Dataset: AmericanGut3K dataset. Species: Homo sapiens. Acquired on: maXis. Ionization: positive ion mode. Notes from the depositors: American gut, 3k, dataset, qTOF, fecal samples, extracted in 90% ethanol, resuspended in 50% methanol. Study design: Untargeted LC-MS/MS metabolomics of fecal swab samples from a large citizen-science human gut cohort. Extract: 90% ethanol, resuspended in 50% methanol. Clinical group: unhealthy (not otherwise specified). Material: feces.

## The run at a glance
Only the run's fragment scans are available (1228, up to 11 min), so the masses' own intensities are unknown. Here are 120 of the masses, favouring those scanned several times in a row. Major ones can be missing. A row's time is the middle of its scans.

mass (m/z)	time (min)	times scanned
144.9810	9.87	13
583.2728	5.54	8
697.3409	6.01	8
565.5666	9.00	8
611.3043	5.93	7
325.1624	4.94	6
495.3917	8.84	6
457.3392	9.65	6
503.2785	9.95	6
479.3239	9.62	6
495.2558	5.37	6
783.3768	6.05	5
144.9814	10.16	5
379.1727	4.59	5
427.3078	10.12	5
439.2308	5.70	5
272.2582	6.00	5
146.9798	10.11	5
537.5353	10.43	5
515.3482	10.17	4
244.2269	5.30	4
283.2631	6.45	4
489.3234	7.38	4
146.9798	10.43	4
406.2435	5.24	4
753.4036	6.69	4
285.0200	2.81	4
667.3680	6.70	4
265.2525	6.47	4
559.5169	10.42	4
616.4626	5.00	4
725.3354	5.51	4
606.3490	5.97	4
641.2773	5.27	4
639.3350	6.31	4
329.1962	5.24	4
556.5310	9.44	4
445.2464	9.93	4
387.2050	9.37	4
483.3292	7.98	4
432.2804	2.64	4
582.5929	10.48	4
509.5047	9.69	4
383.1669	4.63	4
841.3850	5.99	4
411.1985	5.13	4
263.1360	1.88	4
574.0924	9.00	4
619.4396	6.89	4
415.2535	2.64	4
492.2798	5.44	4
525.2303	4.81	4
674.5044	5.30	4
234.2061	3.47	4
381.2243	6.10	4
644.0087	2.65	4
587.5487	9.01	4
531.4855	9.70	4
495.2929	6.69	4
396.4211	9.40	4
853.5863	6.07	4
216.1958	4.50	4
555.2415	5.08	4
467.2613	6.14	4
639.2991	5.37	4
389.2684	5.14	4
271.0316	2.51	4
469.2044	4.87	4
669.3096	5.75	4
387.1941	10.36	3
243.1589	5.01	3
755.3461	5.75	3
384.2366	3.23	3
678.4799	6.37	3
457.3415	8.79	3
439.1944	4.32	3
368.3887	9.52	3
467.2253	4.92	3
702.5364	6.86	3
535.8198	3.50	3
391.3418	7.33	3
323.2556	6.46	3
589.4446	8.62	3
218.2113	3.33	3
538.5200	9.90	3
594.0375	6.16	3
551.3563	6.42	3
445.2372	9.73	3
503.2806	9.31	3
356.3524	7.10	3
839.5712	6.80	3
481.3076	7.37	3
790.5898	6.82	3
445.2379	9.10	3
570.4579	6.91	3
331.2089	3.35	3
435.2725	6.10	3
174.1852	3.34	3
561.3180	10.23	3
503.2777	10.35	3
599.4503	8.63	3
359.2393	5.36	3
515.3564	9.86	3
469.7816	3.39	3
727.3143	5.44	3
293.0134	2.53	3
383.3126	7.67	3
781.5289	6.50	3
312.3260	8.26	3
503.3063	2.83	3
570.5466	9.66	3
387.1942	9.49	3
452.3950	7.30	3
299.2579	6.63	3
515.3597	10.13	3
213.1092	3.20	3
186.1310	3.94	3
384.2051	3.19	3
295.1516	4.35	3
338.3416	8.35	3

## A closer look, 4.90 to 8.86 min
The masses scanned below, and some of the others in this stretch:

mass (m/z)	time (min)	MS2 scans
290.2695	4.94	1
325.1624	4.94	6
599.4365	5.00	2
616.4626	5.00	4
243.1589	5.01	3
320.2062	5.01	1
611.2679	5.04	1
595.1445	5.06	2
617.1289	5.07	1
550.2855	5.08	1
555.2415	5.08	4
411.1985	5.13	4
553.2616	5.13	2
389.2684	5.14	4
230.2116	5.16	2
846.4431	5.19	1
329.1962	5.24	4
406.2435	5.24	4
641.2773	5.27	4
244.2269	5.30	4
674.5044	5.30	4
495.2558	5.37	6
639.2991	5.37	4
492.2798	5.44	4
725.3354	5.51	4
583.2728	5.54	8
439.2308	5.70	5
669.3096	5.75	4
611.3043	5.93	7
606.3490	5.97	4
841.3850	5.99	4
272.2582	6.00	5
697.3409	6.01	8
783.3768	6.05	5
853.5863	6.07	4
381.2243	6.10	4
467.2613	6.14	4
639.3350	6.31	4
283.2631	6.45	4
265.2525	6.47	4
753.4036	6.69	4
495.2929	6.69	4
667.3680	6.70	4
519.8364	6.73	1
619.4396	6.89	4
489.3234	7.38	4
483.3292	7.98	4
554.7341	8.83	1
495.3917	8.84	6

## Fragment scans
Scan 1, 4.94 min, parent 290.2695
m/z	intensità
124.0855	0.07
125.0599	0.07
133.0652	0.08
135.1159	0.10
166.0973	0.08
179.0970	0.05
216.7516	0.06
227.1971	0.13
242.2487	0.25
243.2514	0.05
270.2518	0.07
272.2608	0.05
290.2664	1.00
Ion formula probably C16H36NO3+. This scan alone may not settle the call.

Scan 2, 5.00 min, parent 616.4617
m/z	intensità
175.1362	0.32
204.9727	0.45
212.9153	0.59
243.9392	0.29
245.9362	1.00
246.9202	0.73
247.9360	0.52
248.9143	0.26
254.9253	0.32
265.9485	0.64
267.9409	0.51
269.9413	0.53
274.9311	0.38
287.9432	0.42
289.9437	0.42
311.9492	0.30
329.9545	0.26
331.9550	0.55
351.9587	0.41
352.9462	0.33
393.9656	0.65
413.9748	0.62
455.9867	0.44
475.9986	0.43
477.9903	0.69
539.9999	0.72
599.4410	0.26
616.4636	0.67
Ion formula probably C30H66NO11+. This scan alone may not settle the call. Much of the strong signal is not assigned to this ion.

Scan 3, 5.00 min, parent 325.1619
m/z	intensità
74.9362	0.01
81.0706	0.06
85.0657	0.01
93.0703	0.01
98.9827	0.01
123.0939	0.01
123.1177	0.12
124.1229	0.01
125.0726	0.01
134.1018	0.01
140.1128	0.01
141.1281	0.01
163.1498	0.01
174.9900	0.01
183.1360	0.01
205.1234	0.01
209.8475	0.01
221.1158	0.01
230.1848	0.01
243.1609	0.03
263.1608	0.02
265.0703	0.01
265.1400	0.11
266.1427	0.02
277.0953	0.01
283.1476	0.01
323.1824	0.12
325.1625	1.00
Ion formula probably C15H26NaO6+. This scan alone may not settle the call.

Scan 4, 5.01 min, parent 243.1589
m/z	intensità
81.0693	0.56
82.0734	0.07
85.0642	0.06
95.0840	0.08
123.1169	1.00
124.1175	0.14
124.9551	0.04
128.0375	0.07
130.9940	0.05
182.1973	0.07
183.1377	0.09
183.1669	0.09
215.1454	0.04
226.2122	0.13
C13H23O4+; most likely C13H22O4 as [M+H]+. No structure assigned. This scan alone may not settle the call.
Peak assignments:
- 81.0693 = C6H9+ (C7H14O4 lost)
- 85.0642 = C5H9O+ (C8H14O3 lost)
- 123.1169 = C9H15+ (C4H8O4 lost)
- 183.1377 = C11H19O2+ (C2H4O2 lost)

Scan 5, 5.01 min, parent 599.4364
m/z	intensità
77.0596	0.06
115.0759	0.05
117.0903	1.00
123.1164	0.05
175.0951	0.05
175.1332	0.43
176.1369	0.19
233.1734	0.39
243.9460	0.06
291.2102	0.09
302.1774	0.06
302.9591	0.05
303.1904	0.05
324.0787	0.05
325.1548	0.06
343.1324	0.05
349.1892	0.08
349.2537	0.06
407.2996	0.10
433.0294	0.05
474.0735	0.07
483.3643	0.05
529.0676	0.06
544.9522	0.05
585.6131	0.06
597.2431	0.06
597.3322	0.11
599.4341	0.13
Tentatively PPG (10), CC(O)COC(C)COC(C)COC(C)COC(C)COC(C)COC(C)COC(C)COC(C)COC(C)CO (C30H62O11, [M+H]+). Class: Organooxygen compounds.
Candidates for C30H62O11 [M+H]+, with the chance of each:
- PPG (10), CC(O)COC(C)COC(C)COC(C)COC(C)COC(C)COC(C)COC(C)COC(C)COC(C)CO (0.52)
- CC(O)COC(C)COC(C)COC(C)COC(C)COCC(C)OCC(C)OCC(C)OCC(C)OCC(C)O (0.18)
- not listed (0.30)
Peak assignments:
- 77.0596 = C3H9O2+
- 115.0759 = C6H11O2+
- 117.0903 = C6H13O2+
- 123.1164 = C9H15+
- 175.0951 = C8H15O4+
- 175.1332 = C9H19O3+
- 233.1734 = C12H25O4+
- 291.2102 = C22H27+
- 407.2996 = C21H43O7+ (C9H20O4 lost)
- 483.3643 = C28H51O6+
- 599.4341 = C30H63O11+ (precursor)

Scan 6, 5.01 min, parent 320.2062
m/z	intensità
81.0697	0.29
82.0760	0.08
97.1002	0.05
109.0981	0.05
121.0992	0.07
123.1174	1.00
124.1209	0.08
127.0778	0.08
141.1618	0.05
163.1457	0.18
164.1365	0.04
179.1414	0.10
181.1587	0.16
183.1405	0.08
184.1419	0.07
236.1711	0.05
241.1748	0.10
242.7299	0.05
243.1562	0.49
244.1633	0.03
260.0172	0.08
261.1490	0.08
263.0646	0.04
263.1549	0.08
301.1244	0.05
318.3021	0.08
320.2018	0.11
Ion formula probably C15H30NO6+. This ion alone may not settle the call.
Peak assignments:
- 81.0697 = C6H9+
- 97.1002 = C7H13+
- 123.1174 = C9H15+ (C6H15NO6 lost)
- 181.1587 = C12H21O+ (C3H9NO5 lost)

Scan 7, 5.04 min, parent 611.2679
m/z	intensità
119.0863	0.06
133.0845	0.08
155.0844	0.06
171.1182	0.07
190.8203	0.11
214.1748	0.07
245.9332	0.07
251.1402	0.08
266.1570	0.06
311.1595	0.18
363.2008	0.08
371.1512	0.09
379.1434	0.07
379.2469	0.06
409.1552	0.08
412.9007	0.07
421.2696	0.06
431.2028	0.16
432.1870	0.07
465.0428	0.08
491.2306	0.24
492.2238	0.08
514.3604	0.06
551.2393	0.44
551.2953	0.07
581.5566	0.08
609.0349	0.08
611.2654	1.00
Ion formula probably C28H44NaO13+. This scan alone may not settle the call.

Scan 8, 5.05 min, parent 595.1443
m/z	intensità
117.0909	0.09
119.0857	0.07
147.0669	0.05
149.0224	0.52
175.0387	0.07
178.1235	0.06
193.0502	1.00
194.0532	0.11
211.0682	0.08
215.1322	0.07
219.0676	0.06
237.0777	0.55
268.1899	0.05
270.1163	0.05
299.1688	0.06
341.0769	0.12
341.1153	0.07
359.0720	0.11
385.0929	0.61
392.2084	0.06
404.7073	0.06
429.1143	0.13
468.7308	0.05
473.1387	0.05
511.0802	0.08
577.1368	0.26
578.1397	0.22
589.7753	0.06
Tentatively O=C(O)c1ccc(C(=O)OCCOC(=O)c2ccc(C(=O)OCCOC(=O)c3ccc(C(=O)OCCO)cc3)cc2)cc1 (C30H26O13, [M+H]+).
Candidates for C30H26O13 [M+H]+, with the chance of each:
- O=C(O)c1ccc(C(=O)OCCOC(=O)c2ccc(C(=O)OCCOC(=O)c3ccc(C(=O)OCCO)cc3)cc2)cc1 (0.57)
- not listed (0.43)
Peak assignments:
- 117.0909 = C6H13O2+
- 119.0857 = C9H11+
- 149.0224 = C8H5O3+
- 175.0387 = C10H7O3+
- 193.0502 = C10H9O4+
- 341.1153 = C23H17O3+
- 385.0929 = C20H17O8+
- 429.1143 = C22H21O9+ (C8H6O4 lost)
- 578.1397 = C30H26O12+•

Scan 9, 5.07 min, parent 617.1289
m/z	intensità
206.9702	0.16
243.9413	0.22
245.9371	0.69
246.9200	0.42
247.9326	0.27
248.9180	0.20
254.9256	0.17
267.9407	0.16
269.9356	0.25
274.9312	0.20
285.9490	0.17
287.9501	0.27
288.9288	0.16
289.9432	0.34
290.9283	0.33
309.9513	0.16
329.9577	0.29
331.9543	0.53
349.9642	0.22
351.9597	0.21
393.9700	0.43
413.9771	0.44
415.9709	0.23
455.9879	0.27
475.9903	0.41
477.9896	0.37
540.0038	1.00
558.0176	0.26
Appears at about the same time as scan 8, and the two masses fit one molecule, C30H26O13, as [M+H]+ there and [M+Na]+ here. The ion is then C30H26NaO13+.

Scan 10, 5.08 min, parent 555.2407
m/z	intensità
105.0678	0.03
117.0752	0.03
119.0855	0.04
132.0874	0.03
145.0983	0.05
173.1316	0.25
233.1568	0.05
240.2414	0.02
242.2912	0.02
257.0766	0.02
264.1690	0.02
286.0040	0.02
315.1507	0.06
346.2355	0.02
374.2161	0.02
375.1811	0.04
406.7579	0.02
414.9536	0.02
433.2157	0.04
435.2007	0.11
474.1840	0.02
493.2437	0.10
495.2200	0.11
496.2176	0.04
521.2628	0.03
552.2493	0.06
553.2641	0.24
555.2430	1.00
Ion formula probably C25H40NaO12+.

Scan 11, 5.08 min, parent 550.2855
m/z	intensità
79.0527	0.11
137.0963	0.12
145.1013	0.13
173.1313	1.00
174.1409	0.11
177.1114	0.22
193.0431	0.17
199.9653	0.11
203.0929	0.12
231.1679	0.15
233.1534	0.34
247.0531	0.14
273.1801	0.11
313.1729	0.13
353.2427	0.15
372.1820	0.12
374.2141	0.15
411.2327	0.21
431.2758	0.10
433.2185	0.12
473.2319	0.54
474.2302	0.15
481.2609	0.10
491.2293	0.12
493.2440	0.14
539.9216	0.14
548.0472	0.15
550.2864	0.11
Ion formula probably C25H44NO12+. This scan alone may not settle the call.
Peak assignments:
- 137.0963 = C9H13O+
- 145.1013 = C11H13+
- 173.1313 = C13H17+
- 174.1409 = C13H18+•
- 177.1114 = C8H17O4+
- 203.0929 = C12H13NO2+•
- 233.1534 = C15H21O2+
- 433.2185 = C24H33O7+
- 474.2302 = C22H36NO10+ (C3H8O2 lost)
- 481.2609 = C22H41O11+ (C3H3NO lost)
- 550.2864 = C25H44NO12+ (precursor)

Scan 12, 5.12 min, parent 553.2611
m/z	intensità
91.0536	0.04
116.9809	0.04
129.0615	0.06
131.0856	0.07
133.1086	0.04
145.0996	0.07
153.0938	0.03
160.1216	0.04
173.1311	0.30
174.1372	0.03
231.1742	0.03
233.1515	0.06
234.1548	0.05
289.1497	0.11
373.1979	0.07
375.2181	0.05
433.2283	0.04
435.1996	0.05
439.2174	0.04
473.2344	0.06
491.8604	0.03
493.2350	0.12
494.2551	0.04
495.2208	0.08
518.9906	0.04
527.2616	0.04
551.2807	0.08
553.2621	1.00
Ion formula probably C26H42NaO11+.

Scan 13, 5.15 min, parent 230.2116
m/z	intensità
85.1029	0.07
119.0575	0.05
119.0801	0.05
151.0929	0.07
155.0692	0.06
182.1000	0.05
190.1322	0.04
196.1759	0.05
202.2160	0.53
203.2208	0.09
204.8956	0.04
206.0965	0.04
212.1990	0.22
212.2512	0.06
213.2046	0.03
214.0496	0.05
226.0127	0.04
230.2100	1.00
Composition C13H28NO2+; not identified further. This scan alone may not settle the call.

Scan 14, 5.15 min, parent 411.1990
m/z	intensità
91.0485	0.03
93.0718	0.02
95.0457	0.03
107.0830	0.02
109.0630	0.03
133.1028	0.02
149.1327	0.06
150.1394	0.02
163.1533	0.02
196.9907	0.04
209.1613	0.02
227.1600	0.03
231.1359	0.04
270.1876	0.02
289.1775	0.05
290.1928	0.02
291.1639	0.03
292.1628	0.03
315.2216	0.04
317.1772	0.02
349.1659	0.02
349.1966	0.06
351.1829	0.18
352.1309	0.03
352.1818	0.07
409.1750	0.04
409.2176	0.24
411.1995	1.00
Ion formula probably C19H32NaO8+.

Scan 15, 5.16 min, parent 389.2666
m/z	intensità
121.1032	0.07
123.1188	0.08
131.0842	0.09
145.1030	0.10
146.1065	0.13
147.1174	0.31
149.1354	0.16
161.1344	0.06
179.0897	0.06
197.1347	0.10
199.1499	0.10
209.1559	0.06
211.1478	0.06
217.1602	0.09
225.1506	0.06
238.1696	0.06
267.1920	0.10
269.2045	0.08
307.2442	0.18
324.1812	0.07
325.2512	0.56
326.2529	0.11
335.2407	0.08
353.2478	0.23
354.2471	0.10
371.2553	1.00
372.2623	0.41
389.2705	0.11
C24H37O4+; most likely C24H36O4 as [M+H]+. No structure assigned. This scan alone may not settle the call.
Candidates for C24H36O4 [M+H]+, with the chance of each:
- 3,12-Diketocholanic acid, CC(CCC(=O)O)C1CCC2C3CCC4CC(=O)CCC4(C)C3CC(=O)C12C (0.22)
- 7,12-Dioxo-5beta-cholan-24-oic acid, CC(CCC(=O)O)C1CCC2C3C(=O)CC4CCCCC4(C)C3CC(=O)C12C (0.04)
- 3alpha-Hydroxy-12-oxo-5beta-chol-8-en-24-oic Acid, CC(CCC(=O)O)C1CCC2C3=C(CC(=O)C21C)C1(C)CCC(O)CC1CC3 (0.04)
- CC(C=CC(=O)O)C1CCC2C3C(=O)CC4CC(O)CCC4(C)C3CCC12C (0.03)
- not listed (0.67)
Peak assignments:
- 131.0842 = C10H11+
- 147.1174 = C11H15+
- 211.1478 = C16H19+ (C8H18O4 lost)
- 325.2512 = C23H33O+ (CH2O2 + H2O lost)
- 353.2478 = C24H33O2+ (2 H2O lost)
- 371.2553 = C24H35O3+ (H2O lost)
- 389.2705 = C24H37O4+ (precursor)

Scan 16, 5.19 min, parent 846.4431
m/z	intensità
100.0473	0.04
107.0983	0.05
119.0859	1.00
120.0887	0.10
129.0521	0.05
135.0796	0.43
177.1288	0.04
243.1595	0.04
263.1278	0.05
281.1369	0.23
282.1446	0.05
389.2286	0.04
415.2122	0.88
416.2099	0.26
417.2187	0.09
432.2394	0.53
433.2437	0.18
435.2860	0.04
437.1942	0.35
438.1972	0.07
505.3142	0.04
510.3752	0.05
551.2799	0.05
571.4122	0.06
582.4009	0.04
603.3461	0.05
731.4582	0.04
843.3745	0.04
Ion formula probably C48H64NO12+. This ion alone may not settle the call.
Peak assignments:
- 119.0859 = C9H11+
- 135.0796 = C9H11O+
- 263.1278 = C15H19O4+
- 281.1369 = C15H21O5+
- 415.2122 = C24H31O6+
- 416.2099 = C16H34NO11+
- 432.2394 = C24H34NO6+
- 437.1942 = C26H29O6+
- 505.3142 = C29H45O7+
- 551.2799 = C36H39O5+
- 571.4122 = C39H55O3+
- 582.4009 = C32H56NO8+
- 603.3461 = C41H47O4+

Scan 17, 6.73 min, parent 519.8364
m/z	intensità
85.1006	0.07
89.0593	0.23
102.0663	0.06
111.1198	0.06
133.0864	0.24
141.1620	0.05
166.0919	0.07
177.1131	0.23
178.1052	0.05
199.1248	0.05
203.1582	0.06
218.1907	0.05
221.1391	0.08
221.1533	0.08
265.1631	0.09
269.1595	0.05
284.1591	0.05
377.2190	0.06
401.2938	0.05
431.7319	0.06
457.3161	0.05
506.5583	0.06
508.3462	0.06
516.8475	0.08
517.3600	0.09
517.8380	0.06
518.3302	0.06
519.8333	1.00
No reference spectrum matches. No confident formula. Low-mass fragments fit 133.0864 C6H13O3+, 89.0593 C4H9O2+, 85.1006 C6H13+. Often a marker: 133.0864 (polyethylene glycol unit), 89.0593 (polyethylene glycol unit); isomers are possible.

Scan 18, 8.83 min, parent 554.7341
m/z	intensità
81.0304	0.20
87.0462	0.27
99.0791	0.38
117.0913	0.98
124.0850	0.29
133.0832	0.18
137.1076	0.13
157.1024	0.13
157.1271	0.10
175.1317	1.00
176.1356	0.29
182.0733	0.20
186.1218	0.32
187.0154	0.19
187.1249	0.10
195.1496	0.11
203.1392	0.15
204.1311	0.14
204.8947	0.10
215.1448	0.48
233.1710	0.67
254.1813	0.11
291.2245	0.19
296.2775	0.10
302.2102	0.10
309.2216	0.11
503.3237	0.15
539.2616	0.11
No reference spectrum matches. No confident formula. Low-mass fragments fit 137.1076 C8H13N2+, 117.0913 C6H13O2+.

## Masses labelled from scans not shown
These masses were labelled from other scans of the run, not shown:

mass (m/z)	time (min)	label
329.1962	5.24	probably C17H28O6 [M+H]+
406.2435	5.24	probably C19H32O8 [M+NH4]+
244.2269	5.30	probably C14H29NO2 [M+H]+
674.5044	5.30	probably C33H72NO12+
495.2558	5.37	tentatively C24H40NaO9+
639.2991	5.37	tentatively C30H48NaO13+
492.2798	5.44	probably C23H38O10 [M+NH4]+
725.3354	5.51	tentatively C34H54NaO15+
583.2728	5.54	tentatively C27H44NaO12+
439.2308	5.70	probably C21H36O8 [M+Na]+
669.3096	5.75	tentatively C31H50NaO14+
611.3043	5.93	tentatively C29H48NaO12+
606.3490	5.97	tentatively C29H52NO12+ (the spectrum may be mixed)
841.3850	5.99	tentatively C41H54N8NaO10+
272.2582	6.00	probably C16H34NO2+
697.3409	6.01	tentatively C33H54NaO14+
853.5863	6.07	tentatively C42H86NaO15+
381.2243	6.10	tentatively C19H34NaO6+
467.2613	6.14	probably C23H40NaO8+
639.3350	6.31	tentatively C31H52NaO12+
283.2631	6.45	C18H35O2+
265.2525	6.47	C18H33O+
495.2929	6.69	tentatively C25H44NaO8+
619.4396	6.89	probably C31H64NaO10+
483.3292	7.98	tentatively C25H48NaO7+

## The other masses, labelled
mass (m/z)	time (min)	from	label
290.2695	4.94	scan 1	tentatively C16H36NO3+
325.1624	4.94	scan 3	tentatively C15H26NaO6+
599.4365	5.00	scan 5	tentatively PPG (10), C30H62O11 [M+H]+, usually a lab contaminant
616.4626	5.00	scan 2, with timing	probably [M+NH4]+ of the molecule that gives 599.4365 (tentatively PPG (10)), usually a lab contaminant
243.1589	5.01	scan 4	probably C13H22O4 [M+H]+
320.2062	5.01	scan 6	tentatively C15H30NO6+
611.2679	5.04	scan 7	tentatively C28H44NaO13+
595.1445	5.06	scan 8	tentatively O=C(O)c1ccc(C(=O)OCCOC(=O)c2ccc(C(=O)OCCOC(=O)c3ccc(C(=O)OCCO)cc3)cc2)cc1, C30H26O13 [M+H]+, usually a lab contaminant
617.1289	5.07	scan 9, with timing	probably [M+Na]+ of the molecule that gives 595.1445 (C30H26O13), usually a lab contaminant
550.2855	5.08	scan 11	tentatively C25H44NO12+
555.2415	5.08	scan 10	tentatively C25H40NaO12+
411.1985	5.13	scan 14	tentatively C19H32NaO8+
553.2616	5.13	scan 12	tentatively C26H42NaO11+
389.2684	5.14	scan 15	probably C24H36O4 [M+H]+
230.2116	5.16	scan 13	probably C13H28NO2+
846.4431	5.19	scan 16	tentatively C48H64NO12+
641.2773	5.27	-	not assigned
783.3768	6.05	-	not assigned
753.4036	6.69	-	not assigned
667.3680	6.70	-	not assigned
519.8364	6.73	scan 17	not assigned
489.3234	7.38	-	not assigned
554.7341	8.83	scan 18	not assigned
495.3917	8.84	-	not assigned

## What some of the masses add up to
- At 5.00 min, 2 masses probably come from one molecule, tentatively PPG (10) (C30H62O11), usually a lab contaminant: 599.4365 [M+H]+ and 616.4626 [M+NH4]+.
- At 5.06 min, 2 masses probably come from one molecule, tentatively O=C(O)c1ccc(C(=O)OCCOC(=O)c2ccc(C(=O)OCCOC(=O)c3ccc(C(=O)OCCO)cc3)cc2)cc1 (C30H26O13), usually a lab contaminant: 595.1445 [M+H]+ and 617.1289 [M+Na]+.